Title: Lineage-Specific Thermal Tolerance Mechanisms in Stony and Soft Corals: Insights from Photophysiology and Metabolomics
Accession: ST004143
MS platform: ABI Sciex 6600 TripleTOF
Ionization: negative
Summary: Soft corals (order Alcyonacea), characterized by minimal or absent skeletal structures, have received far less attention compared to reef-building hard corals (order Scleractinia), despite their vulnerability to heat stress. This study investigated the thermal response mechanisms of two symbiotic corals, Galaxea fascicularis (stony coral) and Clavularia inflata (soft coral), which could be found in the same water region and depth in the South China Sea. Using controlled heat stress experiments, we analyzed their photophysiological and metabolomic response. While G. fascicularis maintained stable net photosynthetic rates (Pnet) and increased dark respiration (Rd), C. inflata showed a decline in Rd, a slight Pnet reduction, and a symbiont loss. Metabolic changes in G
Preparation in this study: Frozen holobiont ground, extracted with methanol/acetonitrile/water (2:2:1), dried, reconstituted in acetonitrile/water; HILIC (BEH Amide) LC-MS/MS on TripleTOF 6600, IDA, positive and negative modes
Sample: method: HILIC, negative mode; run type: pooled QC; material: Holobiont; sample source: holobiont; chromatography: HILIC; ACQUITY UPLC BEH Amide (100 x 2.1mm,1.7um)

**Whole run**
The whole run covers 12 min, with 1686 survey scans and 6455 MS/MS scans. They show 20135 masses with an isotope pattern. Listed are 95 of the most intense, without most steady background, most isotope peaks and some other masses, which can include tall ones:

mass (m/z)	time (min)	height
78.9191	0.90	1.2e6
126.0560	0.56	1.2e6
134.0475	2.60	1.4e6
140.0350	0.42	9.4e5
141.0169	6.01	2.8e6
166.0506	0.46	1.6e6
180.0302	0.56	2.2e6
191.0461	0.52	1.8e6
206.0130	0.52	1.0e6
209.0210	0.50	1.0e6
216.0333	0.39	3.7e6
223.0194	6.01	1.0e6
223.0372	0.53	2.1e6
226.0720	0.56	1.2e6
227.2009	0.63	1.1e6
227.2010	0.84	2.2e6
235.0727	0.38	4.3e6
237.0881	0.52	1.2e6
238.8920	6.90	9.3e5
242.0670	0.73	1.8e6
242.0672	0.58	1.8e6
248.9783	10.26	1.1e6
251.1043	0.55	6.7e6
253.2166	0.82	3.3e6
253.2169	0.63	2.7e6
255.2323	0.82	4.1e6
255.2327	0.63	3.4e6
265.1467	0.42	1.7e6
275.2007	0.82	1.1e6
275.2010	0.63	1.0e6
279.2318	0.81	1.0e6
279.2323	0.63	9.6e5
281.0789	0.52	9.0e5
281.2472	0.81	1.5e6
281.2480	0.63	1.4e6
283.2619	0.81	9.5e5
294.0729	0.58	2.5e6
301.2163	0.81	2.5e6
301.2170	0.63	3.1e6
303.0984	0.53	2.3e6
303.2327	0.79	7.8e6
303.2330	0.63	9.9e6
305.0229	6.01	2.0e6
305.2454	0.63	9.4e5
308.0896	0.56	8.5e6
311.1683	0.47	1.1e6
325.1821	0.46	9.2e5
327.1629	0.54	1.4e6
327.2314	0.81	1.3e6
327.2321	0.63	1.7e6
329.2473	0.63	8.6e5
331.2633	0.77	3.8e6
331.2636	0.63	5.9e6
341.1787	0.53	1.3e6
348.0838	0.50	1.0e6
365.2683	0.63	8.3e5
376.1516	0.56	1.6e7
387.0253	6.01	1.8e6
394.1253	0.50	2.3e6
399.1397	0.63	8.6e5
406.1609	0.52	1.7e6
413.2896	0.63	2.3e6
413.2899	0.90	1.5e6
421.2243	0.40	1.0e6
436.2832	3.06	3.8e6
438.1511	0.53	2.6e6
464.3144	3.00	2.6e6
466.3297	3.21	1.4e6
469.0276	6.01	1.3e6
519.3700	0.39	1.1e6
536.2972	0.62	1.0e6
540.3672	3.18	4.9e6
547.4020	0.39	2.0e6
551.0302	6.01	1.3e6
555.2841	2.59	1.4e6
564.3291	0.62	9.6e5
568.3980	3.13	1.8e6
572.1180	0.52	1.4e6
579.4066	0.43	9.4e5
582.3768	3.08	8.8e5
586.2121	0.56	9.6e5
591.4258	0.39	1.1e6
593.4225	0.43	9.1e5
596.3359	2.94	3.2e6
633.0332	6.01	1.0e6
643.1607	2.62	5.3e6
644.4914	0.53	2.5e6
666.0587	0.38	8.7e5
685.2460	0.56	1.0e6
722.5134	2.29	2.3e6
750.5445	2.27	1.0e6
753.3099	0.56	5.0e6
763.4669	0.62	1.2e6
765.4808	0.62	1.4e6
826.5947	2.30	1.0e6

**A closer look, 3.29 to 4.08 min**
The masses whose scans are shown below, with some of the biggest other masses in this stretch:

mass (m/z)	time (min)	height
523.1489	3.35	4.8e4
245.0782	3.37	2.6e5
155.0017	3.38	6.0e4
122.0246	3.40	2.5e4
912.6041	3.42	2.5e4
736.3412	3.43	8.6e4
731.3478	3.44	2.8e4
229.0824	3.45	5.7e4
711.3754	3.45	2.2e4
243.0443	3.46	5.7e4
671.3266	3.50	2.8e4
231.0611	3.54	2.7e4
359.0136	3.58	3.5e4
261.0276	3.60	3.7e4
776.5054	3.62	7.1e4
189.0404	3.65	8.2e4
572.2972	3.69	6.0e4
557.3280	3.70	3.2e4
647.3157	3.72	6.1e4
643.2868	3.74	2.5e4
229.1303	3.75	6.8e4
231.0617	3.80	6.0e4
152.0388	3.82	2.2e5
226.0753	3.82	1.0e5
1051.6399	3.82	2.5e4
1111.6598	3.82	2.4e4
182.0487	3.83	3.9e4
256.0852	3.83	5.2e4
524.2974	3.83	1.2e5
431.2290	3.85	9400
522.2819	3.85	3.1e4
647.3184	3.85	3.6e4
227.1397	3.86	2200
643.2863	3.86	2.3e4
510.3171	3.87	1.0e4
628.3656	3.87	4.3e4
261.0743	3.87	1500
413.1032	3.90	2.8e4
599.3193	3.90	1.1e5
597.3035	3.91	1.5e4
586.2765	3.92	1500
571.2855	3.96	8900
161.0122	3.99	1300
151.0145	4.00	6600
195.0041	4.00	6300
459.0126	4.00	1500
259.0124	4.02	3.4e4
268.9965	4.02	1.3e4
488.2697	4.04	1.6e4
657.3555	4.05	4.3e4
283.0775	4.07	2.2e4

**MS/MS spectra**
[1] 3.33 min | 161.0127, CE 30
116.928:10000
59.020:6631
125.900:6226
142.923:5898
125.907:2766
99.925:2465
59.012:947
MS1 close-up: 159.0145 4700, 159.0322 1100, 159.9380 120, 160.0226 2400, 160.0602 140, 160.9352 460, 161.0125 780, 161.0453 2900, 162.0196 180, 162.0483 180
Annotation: Reads as inorganic or metal-containing ion. (p = 0.80) The spectrum may be mixed.

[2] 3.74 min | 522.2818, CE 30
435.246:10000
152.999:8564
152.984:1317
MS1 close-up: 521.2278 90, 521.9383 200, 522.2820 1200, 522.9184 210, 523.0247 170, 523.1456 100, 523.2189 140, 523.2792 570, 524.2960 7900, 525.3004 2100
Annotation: Best ion formula, uncertain: C24H45NO9P-.

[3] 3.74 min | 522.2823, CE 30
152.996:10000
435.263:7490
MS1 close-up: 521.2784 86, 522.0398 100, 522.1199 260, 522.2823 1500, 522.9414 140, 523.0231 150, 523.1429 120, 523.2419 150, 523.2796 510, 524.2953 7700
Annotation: Likely the lipid LPS 18:1 (C24H46NO9P, [M-H]-). This scan alone may not settle the call. (p = 0.77).
Annotated peaks:
  m/z 152.996 C3H6O5P-

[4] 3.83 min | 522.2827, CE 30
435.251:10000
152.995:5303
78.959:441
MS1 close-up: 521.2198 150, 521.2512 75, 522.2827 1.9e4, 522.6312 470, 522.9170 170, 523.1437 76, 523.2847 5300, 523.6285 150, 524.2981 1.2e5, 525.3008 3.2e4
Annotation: [M-H]- of LPS 18:1, C24H46NO9P. (p = 0.91).
Annotated peaks:
  m/z 78.959 O3P-
  m/z 152.995 C3H6O5P-
  m/z 435.251 C21H40O7P- (loss of C3H5NO2)

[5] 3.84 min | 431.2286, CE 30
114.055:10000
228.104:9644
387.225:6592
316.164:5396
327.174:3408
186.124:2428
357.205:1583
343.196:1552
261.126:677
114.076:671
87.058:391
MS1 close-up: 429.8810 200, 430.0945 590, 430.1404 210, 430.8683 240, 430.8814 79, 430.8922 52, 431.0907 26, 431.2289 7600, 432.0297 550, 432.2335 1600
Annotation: Likely formula C22H32N4O5 ([M-H]-, ion C22H31N4O5-). (p = 0.92). Likely class: Polypeptides.
Chance of each structure for C22H32N4O5 [M-H]-:
  CC(N)C(=O)NC(C(=O)NC(Cc1ccccc1)C(=O)N1CCCC1C(=O)O)C(C)C (in silico) (8%)
  CC(N)C(=O)NC(Cc1ccccc1)C(=O)NC(C(=O)N1CCCC1C(=O)O)C(C)C (in silico) (8%)
  something else (84%)
Annotated peaks:
  m/z 114.055 C5H8NO2-
  m/z 186.124 C8H16N3O2-
  m/z 228.104 C14H14NO2-
  m/z 261.126 C14H17N2O3- (loss of C8H14N2O2)
  m/z 316.164 C17H22N3O3- (loss of C5H9NO2)
  m/z 327.174 C19H23N2O3- (loss of C3H8N2O2)

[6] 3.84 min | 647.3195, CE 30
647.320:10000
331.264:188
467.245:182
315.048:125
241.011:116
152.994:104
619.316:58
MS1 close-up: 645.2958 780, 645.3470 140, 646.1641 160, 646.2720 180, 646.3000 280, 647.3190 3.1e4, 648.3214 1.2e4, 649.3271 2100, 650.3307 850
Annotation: [M-H]- of LPI 22:4, C31H53O12P (rule-based lipid annotation).
Annotated peaks:
  m/z 152.994 C3H6O5P-
  m/z 241.011 C6H10O8P-
  m/z 331.264 C22H35O2-
  m/z 647.320 C31H52O12P- precursor

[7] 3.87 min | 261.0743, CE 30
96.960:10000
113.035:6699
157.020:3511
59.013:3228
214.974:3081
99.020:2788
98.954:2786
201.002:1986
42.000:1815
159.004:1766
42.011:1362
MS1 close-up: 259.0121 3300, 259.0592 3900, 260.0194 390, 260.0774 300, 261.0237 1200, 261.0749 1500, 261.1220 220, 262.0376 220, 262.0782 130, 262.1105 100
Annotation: By mass alone: 113.035 C4H5N2O2-, 59.013 C2H3O2-. No formula scored well. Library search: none.

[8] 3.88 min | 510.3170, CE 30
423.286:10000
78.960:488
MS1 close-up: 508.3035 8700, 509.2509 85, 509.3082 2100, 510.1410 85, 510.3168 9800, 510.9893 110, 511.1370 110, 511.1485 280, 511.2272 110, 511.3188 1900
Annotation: Likely the lipid LPS O-18:0 (C24H50NO8P, [M-H]-). (p = 0.72).
Annotated peaks:
  m/z 78.960 O3P-
  m/z 423.286 C21H44O6P- (loss of C3H5NO2)

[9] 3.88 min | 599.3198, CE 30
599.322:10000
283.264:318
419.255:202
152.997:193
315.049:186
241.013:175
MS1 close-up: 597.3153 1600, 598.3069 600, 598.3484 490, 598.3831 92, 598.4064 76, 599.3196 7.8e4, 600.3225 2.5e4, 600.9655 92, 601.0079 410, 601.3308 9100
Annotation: lysophosphatidylinositol; LPI 18:0; C27H53O12P; [M-H]-.
Annotated peaks:
  m/z 152.997 C3H6O5P-
  m/z 283.264 C18H35O2-
  m/z 419.255 C21H40O6P- (loss of C6H12O6)
  m/z 599.322 C27H52O12P- precursor

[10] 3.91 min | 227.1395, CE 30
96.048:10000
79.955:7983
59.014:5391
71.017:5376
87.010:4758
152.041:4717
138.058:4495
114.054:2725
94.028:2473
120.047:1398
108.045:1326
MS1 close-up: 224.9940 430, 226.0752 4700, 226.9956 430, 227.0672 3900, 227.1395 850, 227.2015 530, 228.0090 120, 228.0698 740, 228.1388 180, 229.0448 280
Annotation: By mass alone: 87.010 C3H3O3-, 59.014 C2H3O2-. No formula scored well. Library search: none. The spectrum may be mixed.

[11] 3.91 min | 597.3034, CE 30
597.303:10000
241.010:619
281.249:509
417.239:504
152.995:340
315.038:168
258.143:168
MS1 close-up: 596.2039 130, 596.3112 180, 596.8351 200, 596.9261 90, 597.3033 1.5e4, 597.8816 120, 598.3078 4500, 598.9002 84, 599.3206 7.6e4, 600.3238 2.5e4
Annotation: [M-H]- of LPI 18:1, C27H51O12P (rule-based lipid annotation).
Annotated peaks:
  m/z 152.995 C3H6O5P-
  m/z 241.010 C6H10O8P-
  m/z 281.249 C18H33O2-
  m/z 417.239 C21H38O6P- (loss of C6H12O6)
  m/z 597.303 C27H50O12P- precursor

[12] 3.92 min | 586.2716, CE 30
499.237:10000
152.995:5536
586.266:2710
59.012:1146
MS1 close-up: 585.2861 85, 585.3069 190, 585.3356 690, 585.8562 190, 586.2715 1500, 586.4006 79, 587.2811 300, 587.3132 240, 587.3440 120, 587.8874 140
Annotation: Best ion formula, uncertain: C28H45NO10P-. This scan alone may not settle the call.

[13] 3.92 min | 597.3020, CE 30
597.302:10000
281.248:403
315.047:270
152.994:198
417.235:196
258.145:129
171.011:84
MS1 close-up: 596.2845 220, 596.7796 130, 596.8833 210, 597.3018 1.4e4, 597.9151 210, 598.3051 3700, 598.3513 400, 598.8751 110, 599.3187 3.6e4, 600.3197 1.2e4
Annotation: Ion formula C27H50O12P-; adduct and structure open. (p = 1.00). Likely class: Glycerophospholipids.
Annotated peaks:
  m/z 281.248 C18H33O2-
  m/z 597.302 C27H50O12P- precursor

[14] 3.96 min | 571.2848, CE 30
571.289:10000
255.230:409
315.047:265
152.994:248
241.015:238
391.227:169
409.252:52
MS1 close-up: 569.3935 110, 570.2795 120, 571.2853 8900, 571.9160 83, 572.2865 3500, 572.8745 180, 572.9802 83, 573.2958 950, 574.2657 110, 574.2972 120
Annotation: Ion formula C25H48O12P-; adduct and structure open. (p = 1.00). Likely class: Glycerophospholipids.
Annotated peaks:
  m/z 315.047 C9H16O10P-
  m/z 391.227 C19H36O6P- (loss of C6H12O6)
  m/z 409.252 C23H38O4P-
  m/z 571.289 C25H48O12P- precursor

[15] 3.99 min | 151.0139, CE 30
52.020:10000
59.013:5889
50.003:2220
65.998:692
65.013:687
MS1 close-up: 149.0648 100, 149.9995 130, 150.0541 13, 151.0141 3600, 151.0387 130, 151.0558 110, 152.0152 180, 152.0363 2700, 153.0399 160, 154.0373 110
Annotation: By mass alone: 59.013 C2H3O2-, 52.020 C3H2N-. No formula scored well. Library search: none.

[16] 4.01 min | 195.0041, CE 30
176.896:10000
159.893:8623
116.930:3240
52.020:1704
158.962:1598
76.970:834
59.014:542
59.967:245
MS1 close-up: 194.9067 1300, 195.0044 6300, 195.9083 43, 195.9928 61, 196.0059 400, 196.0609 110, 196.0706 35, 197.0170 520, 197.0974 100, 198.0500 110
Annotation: Reads as inorganic or metal-containing ion. (p = 0.80)

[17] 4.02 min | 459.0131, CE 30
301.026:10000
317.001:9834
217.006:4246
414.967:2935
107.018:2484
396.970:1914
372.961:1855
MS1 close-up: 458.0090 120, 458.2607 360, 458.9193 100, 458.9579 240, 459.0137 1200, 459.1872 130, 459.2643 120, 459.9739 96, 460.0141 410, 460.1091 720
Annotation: Reads as inorganic or metal-containing ion. This scan alone may not settle the call. (p = 0.78)

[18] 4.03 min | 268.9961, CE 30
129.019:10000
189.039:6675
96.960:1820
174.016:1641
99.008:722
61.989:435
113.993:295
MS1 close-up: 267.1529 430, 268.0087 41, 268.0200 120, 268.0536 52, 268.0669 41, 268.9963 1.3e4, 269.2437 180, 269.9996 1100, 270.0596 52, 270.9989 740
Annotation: Likely formula C7H10O9S ([M-H]-, ion C7H9O9S-). (p = 0.74).
Chance of each structure for C7H10O9S [M-H]-:
  COC1=C(OS(=O)(=O)O)C(=O)OC1C(O)CO (in silico) (13%)
  COC1=C(OS(=O)(=O)O)C(C(O)CO)OC1=O (in silico) (8%)
  something else (79%)
Annotated peaks:
  m/z 96.960 HO4S- (loss of C7H8O5)
  m/z 99.008 C4H3O3- (loss of C3H6O6S)
  m/z 129.019 C5H5O4- (loss of C2H4O5S)
  m/z 189.039 C7H9O6- (loss of SO3)

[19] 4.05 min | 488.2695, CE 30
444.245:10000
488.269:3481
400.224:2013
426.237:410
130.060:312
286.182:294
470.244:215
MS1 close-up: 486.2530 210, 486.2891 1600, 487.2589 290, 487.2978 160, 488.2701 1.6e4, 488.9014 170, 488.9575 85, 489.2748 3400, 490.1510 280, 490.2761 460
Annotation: Best ion formula, uncertain: C23H43N3O4PS-. This ion alone may not settle the call. (p = 0.58).
Annotated peaks:
  m/z 444.245 C21H39N3O3PS- (loss of C2H4O)
  m/z 488.269 C23H43N3O4PS- precursor

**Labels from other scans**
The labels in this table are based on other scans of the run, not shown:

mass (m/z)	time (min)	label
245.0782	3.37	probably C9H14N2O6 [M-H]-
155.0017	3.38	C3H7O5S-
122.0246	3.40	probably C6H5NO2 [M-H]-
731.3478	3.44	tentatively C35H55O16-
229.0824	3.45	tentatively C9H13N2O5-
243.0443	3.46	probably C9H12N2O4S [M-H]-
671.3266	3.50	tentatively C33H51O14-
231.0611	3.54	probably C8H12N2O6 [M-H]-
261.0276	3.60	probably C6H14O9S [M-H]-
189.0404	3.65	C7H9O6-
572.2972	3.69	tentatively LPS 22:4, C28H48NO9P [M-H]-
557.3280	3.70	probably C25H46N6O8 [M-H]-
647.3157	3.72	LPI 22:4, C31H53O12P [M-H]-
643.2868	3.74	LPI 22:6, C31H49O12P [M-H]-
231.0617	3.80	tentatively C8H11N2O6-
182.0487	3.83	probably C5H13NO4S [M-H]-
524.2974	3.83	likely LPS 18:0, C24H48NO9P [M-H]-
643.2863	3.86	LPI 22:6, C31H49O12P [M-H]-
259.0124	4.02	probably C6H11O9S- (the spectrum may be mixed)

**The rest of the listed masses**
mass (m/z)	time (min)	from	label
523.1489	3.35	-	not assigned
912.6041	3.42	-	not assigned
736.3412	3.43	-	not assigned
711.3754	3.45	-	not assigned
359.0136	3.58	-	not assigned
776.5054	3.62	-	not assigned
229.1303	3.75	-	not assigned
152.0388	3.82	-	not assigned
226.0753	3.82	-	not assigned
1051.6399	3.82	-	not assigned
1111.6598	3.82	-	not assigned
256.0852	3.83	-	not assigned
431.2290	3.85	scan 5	probably C22H32N4O5 [M-H]-
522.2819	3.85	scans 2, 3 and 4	likely LPS 18:1, C24H46NO9P [M-H]-
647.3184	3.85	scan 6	LPI 22:4, C31H53O12P [M-H]-
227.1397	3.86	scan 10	not assigned
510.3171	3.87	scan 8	likely LPS O-18:0, C24H50NO8P [M-H]-
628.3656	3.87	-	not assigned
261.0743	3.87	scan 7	not assigned
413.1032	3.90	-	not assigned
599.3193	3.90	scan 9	LPI 18:0, C27H53O12P [M-H]-
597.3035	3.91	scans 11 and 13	LPI 18:1, C27H51O12P [M-H]-
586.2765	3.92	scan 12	tentatively C28H45NO10P-
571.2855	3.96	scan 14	C25H48O12P-
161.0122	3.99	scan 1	probably an inorganic or metal-containing ion
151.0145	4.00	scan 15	not assigned
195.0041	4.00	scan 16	probably an inorganic or metal-containing ion
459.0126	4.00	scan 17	probably an inorganic or metal-containing ion
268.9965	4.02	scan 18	probably C7H10O9S [M-H]-
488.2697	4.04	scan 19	tentatively C23H43N3O4PS-
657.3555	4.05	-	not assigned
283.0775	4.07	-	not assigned